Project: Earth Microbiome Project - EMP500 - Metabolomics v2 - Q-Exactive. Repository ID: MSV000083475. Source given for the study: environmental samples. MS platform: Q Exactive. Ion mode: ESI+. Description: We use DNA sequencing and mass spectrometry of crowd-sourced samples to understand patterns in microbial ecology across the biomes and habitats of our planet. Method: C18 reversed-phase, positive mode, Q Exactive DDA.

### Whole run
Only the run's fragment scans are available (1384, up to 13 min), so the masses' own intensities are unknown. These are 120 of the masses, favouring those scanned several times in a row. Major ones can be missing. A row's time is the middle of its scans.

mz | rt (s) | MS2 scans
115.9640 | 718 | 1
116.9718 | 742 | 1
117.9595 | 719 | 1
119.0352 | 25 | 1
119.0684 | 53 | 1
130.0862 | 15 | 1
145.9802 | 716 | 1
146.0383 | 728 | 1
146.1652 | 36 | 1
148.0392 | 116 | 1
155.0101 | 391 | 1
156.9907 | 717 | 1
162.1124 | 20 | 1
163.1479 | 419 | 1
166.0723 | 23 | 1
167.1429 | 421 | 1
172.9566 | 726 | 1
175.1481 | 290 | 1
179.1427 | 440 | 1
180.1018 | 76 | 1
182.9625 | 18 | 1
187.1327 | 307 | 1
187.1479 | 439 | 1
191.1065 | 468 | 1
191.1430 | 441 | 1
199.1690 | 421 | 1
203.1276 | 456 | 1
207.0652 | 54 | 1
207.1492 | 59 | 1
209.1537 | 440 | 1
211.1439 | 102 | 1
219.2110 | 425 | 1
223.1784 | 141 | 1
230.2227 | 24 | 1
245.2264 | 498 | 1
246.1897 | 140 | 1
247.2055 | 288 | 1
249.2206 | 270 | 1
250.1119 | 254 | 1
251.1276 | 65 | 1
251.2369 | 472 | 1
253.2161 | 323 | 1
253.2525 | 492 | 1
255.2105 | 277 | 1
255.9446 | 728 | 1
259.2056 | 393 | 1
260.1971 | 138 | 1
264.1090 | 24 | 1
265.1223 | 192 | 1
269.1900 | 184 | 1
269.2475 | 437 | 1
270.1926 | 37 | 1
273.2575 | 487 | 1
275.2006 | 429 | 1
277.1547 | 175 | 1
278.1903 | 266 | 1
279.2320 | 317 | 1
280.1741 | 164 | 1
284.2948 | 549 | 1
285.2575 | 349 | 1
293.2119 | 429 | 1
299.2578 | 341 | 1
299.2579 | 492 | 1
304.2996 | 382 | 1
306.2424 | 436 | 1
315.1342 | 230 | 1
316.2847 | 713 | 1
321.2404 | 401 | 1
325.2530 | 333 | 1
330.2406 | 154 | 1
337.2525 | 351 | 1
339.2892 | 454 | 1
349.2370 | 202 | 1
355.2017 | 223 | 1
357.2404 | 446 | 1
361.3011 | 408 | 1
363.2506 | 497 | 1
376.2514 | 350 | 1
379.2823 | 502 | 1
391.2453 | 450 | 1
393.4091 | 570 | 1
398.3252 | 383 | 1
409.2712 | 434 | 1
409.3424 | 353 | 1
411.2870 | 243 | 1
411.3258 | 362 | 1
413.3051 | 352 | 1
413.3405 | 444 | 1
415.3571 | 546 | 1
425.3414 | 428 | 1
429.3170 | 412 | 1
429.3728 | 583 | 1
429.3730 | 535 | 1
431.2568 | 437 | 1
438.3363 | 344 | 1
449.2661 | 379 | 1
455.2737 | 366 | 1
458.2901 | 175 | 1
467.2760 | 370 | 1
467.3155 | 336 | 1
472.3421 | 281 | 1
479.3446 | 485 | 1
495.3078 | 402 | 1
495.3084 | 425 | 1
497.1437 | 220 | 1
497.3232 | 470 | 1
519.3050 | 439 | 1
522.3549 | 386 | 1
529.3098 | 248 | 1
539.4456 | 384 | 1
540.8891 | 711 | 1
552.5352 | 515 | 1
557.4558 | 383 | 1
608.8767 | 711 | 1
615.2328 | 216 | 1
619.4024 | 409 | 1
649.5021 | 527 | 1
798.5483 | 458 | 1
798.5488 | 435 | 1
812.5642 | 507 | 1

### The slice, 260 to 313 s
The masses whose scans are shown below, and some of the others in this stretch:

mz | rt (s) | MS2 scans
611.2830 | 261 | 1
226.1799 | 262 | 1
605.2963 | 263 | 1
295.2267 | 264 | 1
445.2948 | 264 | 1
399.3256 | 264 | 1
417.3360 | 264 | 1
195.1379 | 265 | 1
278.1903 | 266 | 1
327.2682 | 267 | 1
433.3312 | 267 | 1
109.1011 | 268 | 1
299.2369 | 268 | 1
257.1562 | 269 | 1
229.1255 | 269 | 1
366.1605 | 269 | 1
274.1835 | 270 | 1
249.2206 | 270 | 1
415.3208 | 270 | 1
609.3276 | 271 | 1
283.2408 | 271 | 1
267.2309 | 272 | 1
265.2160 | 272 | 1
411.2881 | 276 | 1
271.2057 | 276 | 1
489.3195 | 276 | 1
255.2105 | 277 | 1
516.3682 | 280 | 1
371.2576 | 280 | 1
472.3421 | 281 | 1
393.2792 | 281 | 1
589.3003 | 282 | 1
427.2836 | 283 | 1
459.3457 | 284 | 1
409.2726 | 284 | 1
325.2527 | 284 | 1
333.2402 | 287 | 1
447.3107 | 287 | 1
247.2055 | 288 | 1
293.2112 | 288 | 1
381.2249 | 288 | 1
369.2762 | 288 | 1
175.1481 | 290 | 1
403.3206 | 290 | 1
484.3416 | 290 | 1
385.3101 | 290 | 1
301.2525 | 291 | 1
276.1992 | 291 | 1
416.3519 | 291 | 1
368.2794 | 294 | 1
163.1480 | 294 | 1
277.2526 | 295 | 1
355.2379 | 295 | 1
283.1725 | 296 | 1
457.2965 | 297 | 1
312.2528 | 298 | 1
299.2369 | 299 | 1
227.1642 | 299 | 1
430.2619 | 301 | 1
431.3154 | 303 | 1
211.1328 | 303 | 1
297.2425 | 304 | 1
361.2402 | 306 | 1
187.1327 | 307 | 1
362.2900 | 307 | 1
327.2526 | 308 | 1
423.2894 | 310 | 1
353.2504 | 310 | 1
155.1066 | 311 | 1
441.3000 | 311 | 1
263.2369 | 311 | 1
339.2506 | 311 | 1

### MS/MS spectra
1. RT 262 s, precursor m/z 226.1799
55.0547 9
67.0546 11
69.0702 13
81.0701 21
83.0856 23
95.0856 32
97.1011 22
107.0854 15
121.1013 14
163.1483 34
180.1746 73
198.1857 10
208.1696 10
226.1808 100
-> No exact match. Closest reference: FA 13:1;O2 ([M+H-H2O]+ 227.1642), shifted by -0.9840 (+HN -O). 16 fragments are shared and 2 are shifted. That gives C13H24NO2+. Reads as O replaced by NH (such as acid to amide). The scaffold is a hypothesis.
Peak formulas, by exact mass:
- 226.1808 = C13H24NO2+ precursor
- 180.1746 = C12H22N+ loss of CH2O2
- 163.1483 = C12H19+ loss of CH5NO2
- 107.0854 = C8H11+
- 97.1011 = C7H13+
- 95.0856 = C7H11+
- 83.0856 = C6H11+
- 81.0701 = C6H9+
- 69.0702 = C5H9+
- 67.0546 = C5H7+
- 55.0547 = C4H7+

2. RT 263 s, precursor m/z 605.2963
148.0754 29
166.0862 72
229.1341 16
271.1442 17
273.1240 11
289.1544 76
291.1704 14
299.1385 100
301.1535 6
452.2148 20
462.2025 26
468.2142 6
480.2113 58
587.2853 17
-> Ion C33H41N4O7+, likely [M+H]+ of C33H40N4O7; structure open. Likely class: Tetrapyrroles and derivatives.
Peak formulas, by exact mass:
- 587.2853 = C33H39N4O6+ loss of H2O
- 462.2025 = C26H28N3O5+
- 299.1385 = C17H19N2O3+
- 291.1704 = C16H23N2O3+
- 289.1544 = C16H21N2O3+
- 273.1240 = C15H17N2O3+
- 271.1442 = C16H19N2O2+
- 229.1341 = C14H17N2O+
- 166.0862 = C9H12NO2+
- 148.0754 = C9H10NO+

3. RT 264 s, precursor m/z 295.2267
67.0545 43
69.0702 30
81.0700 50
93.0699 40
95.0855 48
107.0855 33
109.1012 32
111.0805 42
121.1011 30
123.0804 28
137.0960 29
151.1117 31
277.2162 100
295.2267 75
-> The ion is C18H31O3+.
Peak formulas, by exact mass:
- 295.2267 = C18H31O3+ precursor
- 277.2162 = C18H29O2+ loss of H2O
- 151.1117 = C10H15O+
- 137.0960 = C9H13O+
- 123.0804 = C8H11O+
- 111.0805 = C7H11O+
- 109.1012 = C8H13+
- 107.0855 = C8H11+
- 95.0855 = C7H11+
- 93.0699 = C7H9+
- 81.0700 = C6H9+
- 69.0702 = C5H9+
- 67.0545 = C5H7+

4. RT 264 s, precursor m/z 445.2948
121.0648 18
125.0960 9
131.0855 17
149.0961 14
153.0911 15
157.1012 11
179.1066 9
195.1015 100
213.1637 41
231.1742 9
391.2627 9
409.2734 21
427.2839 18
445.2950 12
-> The ion is C27H41O5+.
Peak formulas, by exact mass:
- 445.2950 = C27H41O5+ precursor
- 427.2839 = C27H39O4+ loss of H2O
- 409.2734 = C27H37O3+ loss of 2 H2O
- 391.2627 = C27H35O2+ loss of 3 H2O
- 231.1742 = C16H23O+
- 213.1637 = C16H21+
- 195.1015 = C11H15O3+
- 179.1066 = C11H15O2+
- 157.1012 = C12H13+
- 153.0911 = C9H13O2+
- 149.0961 = C10H13O+
- 131.0855 = C10H11+
- 125.0960 = C8H13O+
- 121.0648 = C8H9O+

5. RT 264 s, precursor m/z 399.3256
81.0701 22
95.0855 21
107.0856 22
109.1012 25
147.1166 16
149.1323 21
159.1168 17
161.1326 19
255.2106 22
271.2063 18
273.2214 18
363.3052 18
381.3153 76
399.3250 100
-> The ion is C27H43O2+. Likely class: Steroids and steroid derivatives.
Peak formulas, by exact mass:
- 399.3250 = C27H43O2+ precursor
- 381.3153 = C27H41O+ loss of H2O
- 363.3052 = C27H39+ loss of 2 H2O
- 273.2214 = C19H29O+
- 271.2063 = C19H27O+
- 255.2106 = C19H27+
- 161.1326 = C12H17+
- 159.1168 = C12H15+
- 149.1323 = C11H17+
- 147.1166 = C11H15+
- 109.1012 = C8H13+
- 107.0856 = C8H11+
- 95.0855 = C7H11+
- 81.0701 = C6H9+

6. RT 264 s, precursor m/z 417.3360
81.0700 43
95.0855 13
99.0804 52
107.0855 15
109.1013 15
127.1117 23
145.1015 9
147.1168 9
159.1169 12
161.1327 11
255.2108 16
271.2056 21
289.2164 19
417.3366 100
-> The ion is C27H45O3+. Likely class: Steroids and steroid derivatives.
Peak formulas, by exact mass:
- 417.3366 = C27H45O3+ precursor
- 289.2164 = C19H29O2+
- 271.2056 = C19H27O+
- 255.2108 = C19H27+
- 161.1327 = C12H17+
- 159.1169 = C12H15+
- 147.1168 = C11H15+
- 145.1015 = C11H13+
- 127.1117 = C8H15O+
- 109.1013 = C8H13+
- 107.0855 = C8H11+
- 99.0804 = C6H11O+
- 95.0855 = C7H11+
- 81.0700 = C6H9+

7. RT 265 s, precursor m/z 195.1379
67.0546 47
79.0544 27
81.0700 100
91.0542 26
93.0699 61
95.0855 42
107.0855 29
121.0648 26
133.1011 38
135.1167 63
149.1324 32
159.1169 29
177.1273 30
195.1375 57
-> The ion is C12H19O2+.
Peak formulas, by exact mass:
- 195.1375 = C12H19O2+ precursor
- 177.1273 = C12H17O+ loss of H2O
- 159.1169 = C12H15+ loss of 2 H2O
- 149.1324 = C11H17+ loss of CH2O2
- 133.1011 = C10H13+ loss of C2H6O2
- 121.0648 = C8H9O+ loss of C4H10O
- 107.0855 = C8H11+ loss of C4H8O2
- 95.0855 = C7H11+
- 93.0699 = C7H9+
- 91.0542 = C7H7+
- 81.0700 = C6H9+
- 79.0544 = C6H7+
- 67.0546 = C5H7+

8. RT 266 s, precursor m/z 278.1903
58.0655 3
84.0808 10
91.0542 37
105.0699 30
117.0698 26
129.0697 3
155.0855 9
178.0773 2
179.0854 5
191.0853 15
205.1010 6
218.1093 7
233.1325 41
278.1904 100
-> Amitriptyline, C20H23N, [M+H]+, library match (level 2). SMILES CN(C)CCC=C1c2ccccc2CCc2ccccc21 Isomers are not excluded. Class: Benzenoids > Dibenzocycloheptenes.
Peak formulas, by exact mass:
- 278.1904 = C20H24N+ precursor
- 233.1325 = C18H17+ loss of C2H7N
- 218.1093 = C17H14+•
- 205.1010 = C16H13+ from *C=C1c2ccccc2CCc2ccccc21
- 191.0853 = C15H11+ loss of C5H13N
- 179.0854 = C14H11+ loss of C6H13N
- 155.0855 = C12H11+
- 129.0697 = C10H9+
- 117.0698 = C9H9+
- 105.0699 = C8H9+
- 91.0542 = C7H7+ benzyl/tropylium
- 84.0808 = C5H10N+
- 58.0655 = C3H8N+ dimethyliminium

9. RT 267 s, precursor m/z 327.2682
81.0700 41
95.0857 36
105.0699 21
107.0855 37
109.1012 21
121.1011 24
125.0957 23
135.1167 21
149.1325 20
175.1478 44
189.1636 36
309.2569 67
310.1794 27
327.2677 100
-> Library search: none. Formula: undetermined. Mass differences fit H2O to 309.2569. By mass alone: 149.1325 C11H17+, 125.0957 C8H13O+, 109.1012 C8H13+, 107.0855 C8H11+, 105.0699 C8H9+, 95.0857 C7H11+, 81.0700 C6H9+.

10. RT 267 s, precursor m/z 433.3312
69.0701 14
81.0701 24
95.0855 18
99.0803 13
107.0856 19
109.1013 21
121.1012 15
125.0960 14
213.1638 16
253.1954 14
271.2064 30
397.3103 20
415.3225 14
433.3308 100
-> The ion is C27H45O4+.
Peak formulas, by exact mass:
- 433.3308 = C27H45O4+ precursor
- 397.3103 = C27H41O2+ loss of 2 H2O
- 271.2064 = C19H27O+
- 213.1638 = C16H21+
- 125.0960 = C8H13O+
- 109.1013 = C8H13+
- 107.0856 = C8H11+
- 99.0803 = C6H11O+
- 95.0855 = C7H11+
- 81.0701 = C6H9+
- 69.0701 = C5H9+

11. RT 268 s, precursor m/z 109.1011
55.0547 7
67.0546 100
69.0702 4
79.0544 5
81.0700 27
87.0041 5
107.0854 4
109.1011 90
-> The ion is C8H13+.
Peak formulas, by exact mass:
- 109.1011 = C8H13+ precursor
- 81.0700 = C6H9+ loss of C2H4
- 79.0544 = C6H7+ loss of C2H6
- 67.0546 = C5H7+ loss of C3H6
- 55.0547 = C4H7+ loss of C4H6

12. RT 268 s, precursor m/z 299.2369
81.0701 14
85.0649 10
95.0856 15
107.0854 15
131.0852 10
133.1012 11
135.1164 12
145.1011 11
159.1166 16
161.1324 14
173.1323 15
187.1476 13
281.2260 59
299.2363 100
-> The ion is C21H31O+. Likely class: Steroids and steroid derivatives.
Peak formulas, by exact mass:
- 299.2363 = C21H31O+ precursor
- 281.2260 = C21H29+ loss of H2O
- 187.1476 = C14H19+
- 173.1323 = C13H17+
- 161.1324 = C12H17+
- 159.1166 = C12H15+
- 145.1011 = C11H13+
- 133.1012 = C10H13+
- 131.0852 = C10H11+
- 107.0854 = C8H11+
- 95.0856 = C7H11+
- 85.0649 = C5H9O+
- 81.0701 = C6H9+

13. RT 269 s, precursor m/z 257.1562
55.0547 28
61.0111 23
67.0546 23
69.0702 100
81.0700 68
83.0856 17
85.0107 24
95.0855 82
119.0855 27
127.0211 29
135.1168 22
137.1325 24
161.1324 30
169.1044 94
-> Tentative composition C14H25O2S+.
Peak formulas, by exact mass:
- 169.1044 = C10H17S+ loss of C4H8O2
- 161.1324 = C12H17+
- 137.1325 = C10H17+
- 127.0211 = C6H7OS+
- 119.0855 = C9H11+
- 95.0855 = C7H11+
- 85.0107 = C4H5S+
- 83.0856 = C6H11+
- 81.0700 = C6H9+
- 69.0702 = C5H9+
- 67.0546 = C5H7+
- 61.0111 = C2H5S+
- 55.0547 = C4H7+

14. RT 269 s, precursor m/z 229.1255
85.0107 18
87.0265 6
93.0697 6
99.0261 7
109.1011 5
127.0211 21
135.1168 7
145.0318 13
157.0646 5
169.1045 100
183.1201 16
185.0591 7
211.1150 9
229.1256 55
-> The ion is C12H21O2S+.
Peak formulas, by exact mass:
- 229.1256 = C12H21O2S+ precursor
- 211.1150 = C12H19OS+ loss of H2O
- 183.1201 = C11H19S+ loss of CH2O2
- 169.1045 = C10H17S+ loss of C2H4O2
- 145.0318 = C6H9O2S+ loss of C6H12
- 127.0211 = C6H7OS+
- 109.1011 = C8H13+
- 99.0261 = C5H7S+
- 93.0697 = C7H9+
- 87.0265 = C4H7S+
- 85.0107 = C4H5S+

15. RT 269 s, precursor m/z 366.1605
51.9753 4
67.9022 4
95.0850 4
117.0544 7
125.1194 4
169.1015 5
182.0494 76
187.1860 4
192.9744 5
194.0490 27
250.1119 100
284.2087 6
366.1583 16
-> Ion C16H24N5O3S+, likely [M+H]+ of C16H23N5O3S; structure open. Likely class: Purine nucleosides.
Peak formulas, by exact mass:
- 366.1583 = C16H24N5O3S+ precursor
- 250.1119 = C11H16N5S+
- 194.0490 = C7H8N5S+
- 182.0494 = C6H8N5S+
- 169.1015 = C13H13+
- 117.0544 = C5H9O3+
- 95.0850 = C7H11+
Chance of each structure for C16H23N5O3S [M+H]+:
- CSc1nc(NCC=C(C)C)c2ncn(C3CC(O)C(CO)O3)c2n1 (in silico): 0.19
- something else: 0.81

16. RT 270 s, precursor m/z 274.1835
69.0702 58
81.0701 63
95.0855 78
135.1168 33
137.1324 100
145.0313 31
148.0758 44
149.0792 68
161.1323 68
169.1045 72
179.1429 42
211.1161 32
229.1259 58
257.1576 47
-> The ion is C14H28NO2S+.
Peak formulas, by exact mass:
- 257.1576 = C14H25O2S+ loss of NH3
- 229.1259 = C12H21O2S+ loss of C2H7N
- 179.1429 = C12H19O+
- 169.1045 = C10H17S+
- 161.1323 = C12H17+
- 145.0313 = C6H9O2S+
- 137.1324 = C10H17+
- 95.0855 = C7H11+
- 81.0701 = C6H9+
- 69.0702 = C5H9+

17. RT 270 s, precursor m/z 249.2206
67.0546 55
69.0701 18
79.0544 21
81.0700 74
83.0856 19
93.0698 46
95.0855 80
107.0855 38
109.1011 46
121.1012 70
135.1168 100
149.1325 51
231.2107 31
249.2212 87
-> The ion is C17H29O+.
Peak formulas, by exact mass:
- 249.2212 = C17H29O+ precursor
- 231.2107 = C17H27+ loss of H2O
- 149.1325 = C11H17+
- 109.1011 = C8H13+
- 107.0855 = C8H11+
- 95.0855 = C7H11+
- 93.0698 = C7H9+
- 83.0856 = C6H11+
- 81.0700 = C6H9+
- 79.0544 = C6H7+
- 69.0701 = C5H9+
- 67.0546 = C5H7+

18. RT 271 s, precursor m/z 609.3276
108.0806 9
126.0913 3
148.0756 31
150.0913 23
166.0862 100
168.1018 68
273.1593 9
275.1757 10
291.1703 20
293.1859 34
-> The ion is C33H45N4O7+. Likely class: Tetrapyrroles and derivatives.
Peak formulas, by exact mass:
- 293.1859 = C16H25N2O3+
- 291.1703 = C16H23N2O3+
- 275.1757 = C16H23N2O2+
- 273.1593 = C16H21N2O2+
- 168.1018 = C9H14NO2+
- 166.0862 = C9H12NO2+
- 150.0913 = C9H12NO+
- 148.0756 = C9H10NO+
- 108.0806 = C7H10N+

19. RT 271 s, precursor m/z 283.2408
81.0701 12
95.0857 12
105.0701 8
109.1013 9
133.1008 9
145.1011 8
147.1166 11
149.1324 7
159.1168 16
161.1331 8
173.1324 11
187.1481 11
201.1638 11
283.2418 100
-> The ion is C21H31+.
Peak formulas, by exact mass:
- 283.2418 = C21H31+ precursor
- 201.1638 = C15H21+ loss of C6H10
- 187.1481 = C14H19+ loss of C7H12
- 173.1324 = C13H17+
- 161.1331 = C12H17+
- 159.1168 = C12H15+
- 149.1324 = C11H17+
- 147.1166 = C11H15+
- 145.1011 = C11H13+
- 133.1008 = C10H13+
- 109.1013 = C8H13+
- 105.0701 = C8H9+
- 95.0857 = C7H11+
- 81.0701 = C6H9+
Chance of each structure for C21H34O2 [M+H-2H2O]+:
- C=CC1CCC2C3C(O)CC4CC(O)CCC4(C)C3CCC12C: 0.16
- C=CC1CCC2C3CCC4CC(O)CCC4(C)C3CC(O)C12C: 0.09
- something else: 0.75

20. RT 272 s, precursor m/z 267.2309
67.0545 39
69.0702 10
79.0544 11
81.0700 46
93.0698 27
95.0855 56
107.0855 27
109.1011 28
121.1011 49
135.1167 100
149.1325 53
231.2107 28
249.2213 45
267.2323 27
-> The ion is C17H31O2+.
Peak formulas, by exact mass:
- 267.2323 = C17H31O2+ precursor
- 249.2213 = C17H29O+ loss of H2O
- 231.2107 = C17H27+ loss of 2 H2O
- 149.1325 = C11H17+
- 109.1011 = C8H13+
- 107.0855 = C8H11+
- 95.0855 = C7H11+
- 93.0698 = C7H9+
- 81.0700 = C6H9+
- 79.0544 = C6H7+
- 69.0702 = C5H9+
- 67.0545 = C5H7+

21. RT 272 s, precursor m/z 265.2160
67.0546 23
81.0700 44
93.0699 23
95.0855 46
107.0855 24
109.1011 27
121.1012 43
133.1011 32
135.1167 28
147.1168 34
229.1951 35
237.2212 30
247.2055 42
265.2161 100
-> The ion is C17H29O2+.
Peak formulas, by exact mass:
- 265.2161 = C17H29O2+ precursor
- 247.2055 = C17H27O+ loss of H2O
- 237.2212 = C16H29O+ loss of CO
- 229.1951 = C17H25+ loss of 2 H2O
- 147.1168 = C11H15+
- 133.1011 = C10H13+
- 109.1011 = C8H13+
- 107.0855 = C8H11+
- 95.0855 = C7H11+
- 93.0699 = C7H9+
- 81.0700 = C6H9+
- 67.0546 = C5H7+

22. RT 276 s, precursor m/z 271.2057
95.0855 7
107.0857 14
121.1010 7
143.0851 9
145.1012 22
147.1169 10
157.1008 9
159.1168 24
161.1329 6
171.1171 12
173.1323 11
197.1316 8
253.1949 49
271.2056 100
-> The ion is C19H27O+. Likely class: Steroids and steroid derivatives.
Peak formulas, by exact mass:
- 271.2056 = C19H27O+ precursor
- 253.1949 = C19H25+ loss of H2O
- 197.1316 = C15H17+ loss of C4H10O
- 173.1323 = C13H17+ loss of C6H10O
- 171.1171 = C13H15+
- 161.1329 = C12H17+
- 159.1168 = C12H15+
- 157.1008 = C12H13+
- 147.1169 = C11H15+
- 145.1012 = C11H13+
- 143.0851 = C11H11+
- 107.0857 = C8H11+
- 95.0855 = C7H11+

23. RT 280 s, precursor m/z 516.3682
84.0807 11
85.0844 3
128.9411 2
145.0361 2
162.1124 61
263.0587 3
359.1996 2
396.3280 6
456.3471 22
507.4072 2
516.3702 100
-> [M+H]+ of C31H49NO5; a weak lead is CC(=O)OC1CCC2(C)C(C1)C(OC(C)=O)CC1C2CC2C3CN4CC(C)CCC4C(C)C3CCC21O or something close to it.
Peak formulas, by exact mass:
- 516.3702 = C31H50NO5+ precursor
- 456.3471 = C29H46NO3+ loss of C2H4O2
- 162.1124 = C7H16NO3+
- 84.0807 = C5H10N+
Chance of each structure for C31H49NO5 [M+H]+:
- CC(=O)OC1CCC2(C)C(C1)C(OC(C)=O)CC1C2CC2C3CN4CC(C)CCC4C(C)C3CCC21O: 0.43
- something else: 0.57

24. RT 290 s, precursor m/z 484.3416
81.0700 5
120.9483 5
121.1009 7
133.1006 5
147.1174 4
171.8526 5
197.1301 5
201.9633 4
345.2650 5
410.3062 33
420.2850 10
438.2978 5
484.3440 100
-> Tentative composition C30H46NO4+.
Peak formulas, by exact mass:
- 484.3440 = C30H46NO4+ precursor
- 410.3062 = C27H40NO2+ loss of C3H6O2
- 147.1174 = C11H15+
- 133.1006 = C10H13+
- 81.0700 = C6H9+

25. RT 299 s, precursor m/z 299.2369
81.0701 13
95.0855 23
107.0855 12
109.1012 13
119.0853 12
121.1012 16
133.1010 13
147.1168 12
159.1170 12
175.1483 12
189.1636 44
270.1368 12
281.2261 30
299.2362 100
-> The ion is C21H31O+. Likely class: Steroids and steroid derivatives.
Peak formulas, by exact mass:
- 299.2362 = C21H31O+ precursor
- 281.2261 = C21H29+ loss of H2O
- 189.1636 = C14H21+
- 175.1483 = C13H19+
- 159.1170 = C12H15+
- 147.1168 = C11H15+
- 133.1010 = C10H13+
- 119.0853 = C9H11+
- 109.1012 = C8H13+
- 107.0855 = C8H11+
- 95.0855 = C7H11+
- 81.0701 = C6H9+

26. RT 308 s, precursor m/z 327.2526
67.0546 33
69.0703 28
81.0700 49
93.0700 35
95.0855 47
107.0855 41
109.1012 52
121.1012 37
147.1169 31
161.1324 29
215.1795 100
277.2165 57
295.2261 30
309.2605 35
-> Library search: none. Formula: undetermined. Mass differences fit CH4O to 295.2261. By mass alone: 109.1012 C8H13+, 107.0855 C8H11+, 95.0855 C7H11+, 93.0700 C7H9+, 81.0700 C6H9+, 69.0703 C5H9+, 67.0546 C5H7+.

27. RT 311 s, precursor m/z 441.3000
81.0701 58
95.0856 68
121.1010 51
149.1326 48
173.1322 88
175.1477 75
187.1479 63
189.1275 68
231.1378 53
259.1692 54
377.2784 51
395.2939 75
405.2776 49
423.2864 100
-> The ion is C28H41O4+.
Peak formulas, by exact mass:
- 405.2776 = C28H37O2+ loss of 2 H2O
- 395.2939 = C27H39O2+ loss of CH2O2
- 259.1692 = C17H23O2+
- 231.1378 = C15H19O2+
- 189.1275 = C13H17O+
- 187.1479 = C14H19+
- 175.1477 = C13H19+
- 173.1322 = C13H17+
- 149.1326 = C11H17+
- 95.0856 = C7H11+
- 81.0701 = C6H9+
Chance of each structure for C28H40O4 [M+H]+:
- Remangilone C, CC1=C(O)C(=O)CC2(C)C1CCC1(C)C2CC=C2C3CC(C)(C)CCC3C(=O)C(O)C21C: 0.11
- something else: 0.89

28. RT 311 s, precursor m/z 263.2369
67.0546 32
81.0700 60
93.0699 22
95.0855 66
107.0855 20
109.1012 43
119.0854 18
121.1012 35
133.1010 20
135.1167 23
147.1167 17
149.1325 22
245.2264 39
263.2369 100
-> The ion is C18H31O+. Likely class: Fatty Acyls.
Peak formulas, by exact mass:
- 263.2369 = C18H31O+ precursor
- 245.2264 = C18H29+ loss of H2O
- 149.1325 = C11H17+
- 147.1167 = C11H15+
- 133.1010 = C10H13+
- 119.0854 = C9H11+
- 109.1012 = C8H13+
- 107.0855 = C8H11+
- 95.0855 = C7H11+
- 93.0699 = C7H9+
- 81.0700 = C6H9+
- 67.0546 = C5H7+

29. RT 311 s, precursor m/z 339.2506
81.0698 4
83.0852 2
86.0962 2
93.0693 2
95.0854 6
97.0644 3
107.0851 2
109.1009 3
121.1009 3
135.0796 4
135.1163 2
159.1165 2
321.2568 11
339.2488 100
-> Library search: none. Formula: undetermined. By mass alone: 109.1009 C8H13+, 107.0851 C8H11+, 97.0644 C6H9O+, 95.0854 C7H11+, 86.0962 C5H12N+, 83.0852 C6H11+, 81.0698 C6H9+. Commonly read as 86.0962 (leucine or isoleucine immonium), though other structures fit.

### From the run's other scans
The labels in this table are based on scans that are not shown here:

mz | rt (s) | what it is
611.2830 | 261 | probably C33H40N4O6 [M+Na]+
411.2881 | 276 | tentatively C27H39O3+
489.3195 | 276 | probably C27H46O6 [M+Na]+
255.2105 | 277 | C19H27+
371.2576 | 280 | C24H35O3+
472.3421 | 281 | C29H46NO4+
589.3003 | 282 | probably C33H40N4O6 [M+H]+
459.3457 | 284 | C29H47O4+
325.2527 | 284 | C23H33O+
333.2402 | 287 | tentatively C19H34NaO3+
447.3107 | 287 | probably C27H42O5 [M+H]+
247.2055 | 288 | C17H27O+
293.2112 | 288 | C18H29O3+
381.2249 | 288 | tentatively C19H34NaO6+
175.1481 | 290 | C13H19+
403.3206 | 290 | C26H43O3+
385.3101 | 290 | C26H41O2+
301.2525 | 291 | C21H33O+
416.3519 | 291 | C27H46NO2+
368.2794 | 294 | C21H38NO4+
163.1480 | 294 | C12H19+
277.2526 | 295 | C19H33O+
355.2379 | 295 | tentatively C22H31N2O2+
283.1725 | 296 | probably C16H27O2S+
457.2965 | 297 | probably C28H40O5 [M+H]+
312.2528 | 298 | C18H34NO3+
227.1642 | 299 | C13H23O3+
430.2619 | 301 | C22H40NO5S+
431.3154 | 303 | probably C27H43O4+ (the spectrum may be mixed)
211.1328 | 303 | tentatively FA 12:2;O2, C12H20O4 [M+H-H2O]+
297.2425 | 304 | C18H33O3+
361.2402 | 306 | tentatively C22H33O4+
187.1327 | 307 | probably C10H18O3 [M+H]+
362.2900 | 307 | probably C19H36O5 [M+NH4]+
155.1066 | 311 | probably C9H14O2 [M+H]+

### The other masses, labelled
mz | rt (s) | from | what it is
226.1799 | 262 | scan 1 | C13H24NO2+
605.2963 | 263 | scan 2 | probably C33H40N4O7 [M+H]+
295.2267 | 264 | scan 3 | C18H31O3+
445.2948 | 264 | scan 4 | C27H41O5+
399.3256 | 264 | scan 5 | C27H43O2+
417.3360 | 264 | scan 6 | C27H45O3+
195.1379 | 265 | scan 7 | C12H19O2+
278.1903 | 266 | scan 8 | putatively Amitriptyline, C20H23N [M+H]+
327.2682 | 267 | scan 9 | not assigned
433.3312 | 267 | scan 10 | C27H45O4+
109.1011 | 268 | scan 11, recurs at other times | C8H13+ (perhaps background, or a peak's tail)
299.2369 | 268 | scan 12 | C21H31O+
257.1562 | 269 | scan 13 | tentatively C14H25O2S+
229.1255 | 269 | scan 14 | C12H21O2S+
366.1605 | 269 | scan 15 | probably C16H23N5O3S [M+H]+
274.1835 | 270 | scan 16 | C14H28NO2S+
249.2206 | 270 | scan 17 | C17H29O+
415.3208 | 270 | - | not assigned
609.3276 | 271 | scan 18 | C33H45N4O7+
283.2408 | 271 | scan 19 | C21H31+
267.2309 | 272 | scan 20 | C17H31O2+
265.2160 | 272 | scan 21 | C17H29O2+
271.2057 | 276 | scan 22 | C19H27O+
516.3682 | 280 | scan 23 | tentatively CC(=O)OC1CCC2(C)C(C1)C(OC(C)=O)CC1C2CC2C3CN4CC(C)CCC4C(C)C3CCC21O or an isomer, C31H49NO5 [M+H]+
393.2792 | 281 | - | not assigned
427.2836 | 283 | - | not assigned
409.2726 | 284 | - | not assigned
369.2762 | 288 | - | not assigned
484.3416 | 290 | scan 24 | tentatively C30H46NO4+
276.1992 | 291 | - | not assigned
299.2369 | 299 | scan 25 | C21H31O+
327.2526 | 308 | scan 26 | not assigned
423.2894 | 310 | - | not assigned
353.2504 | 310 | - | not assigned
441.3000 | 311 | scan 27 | C28H41O4+
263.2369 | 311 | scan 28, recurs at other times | C18H31O+ (perhaps background, or a peak's tail)
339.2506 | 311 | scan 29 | not assigned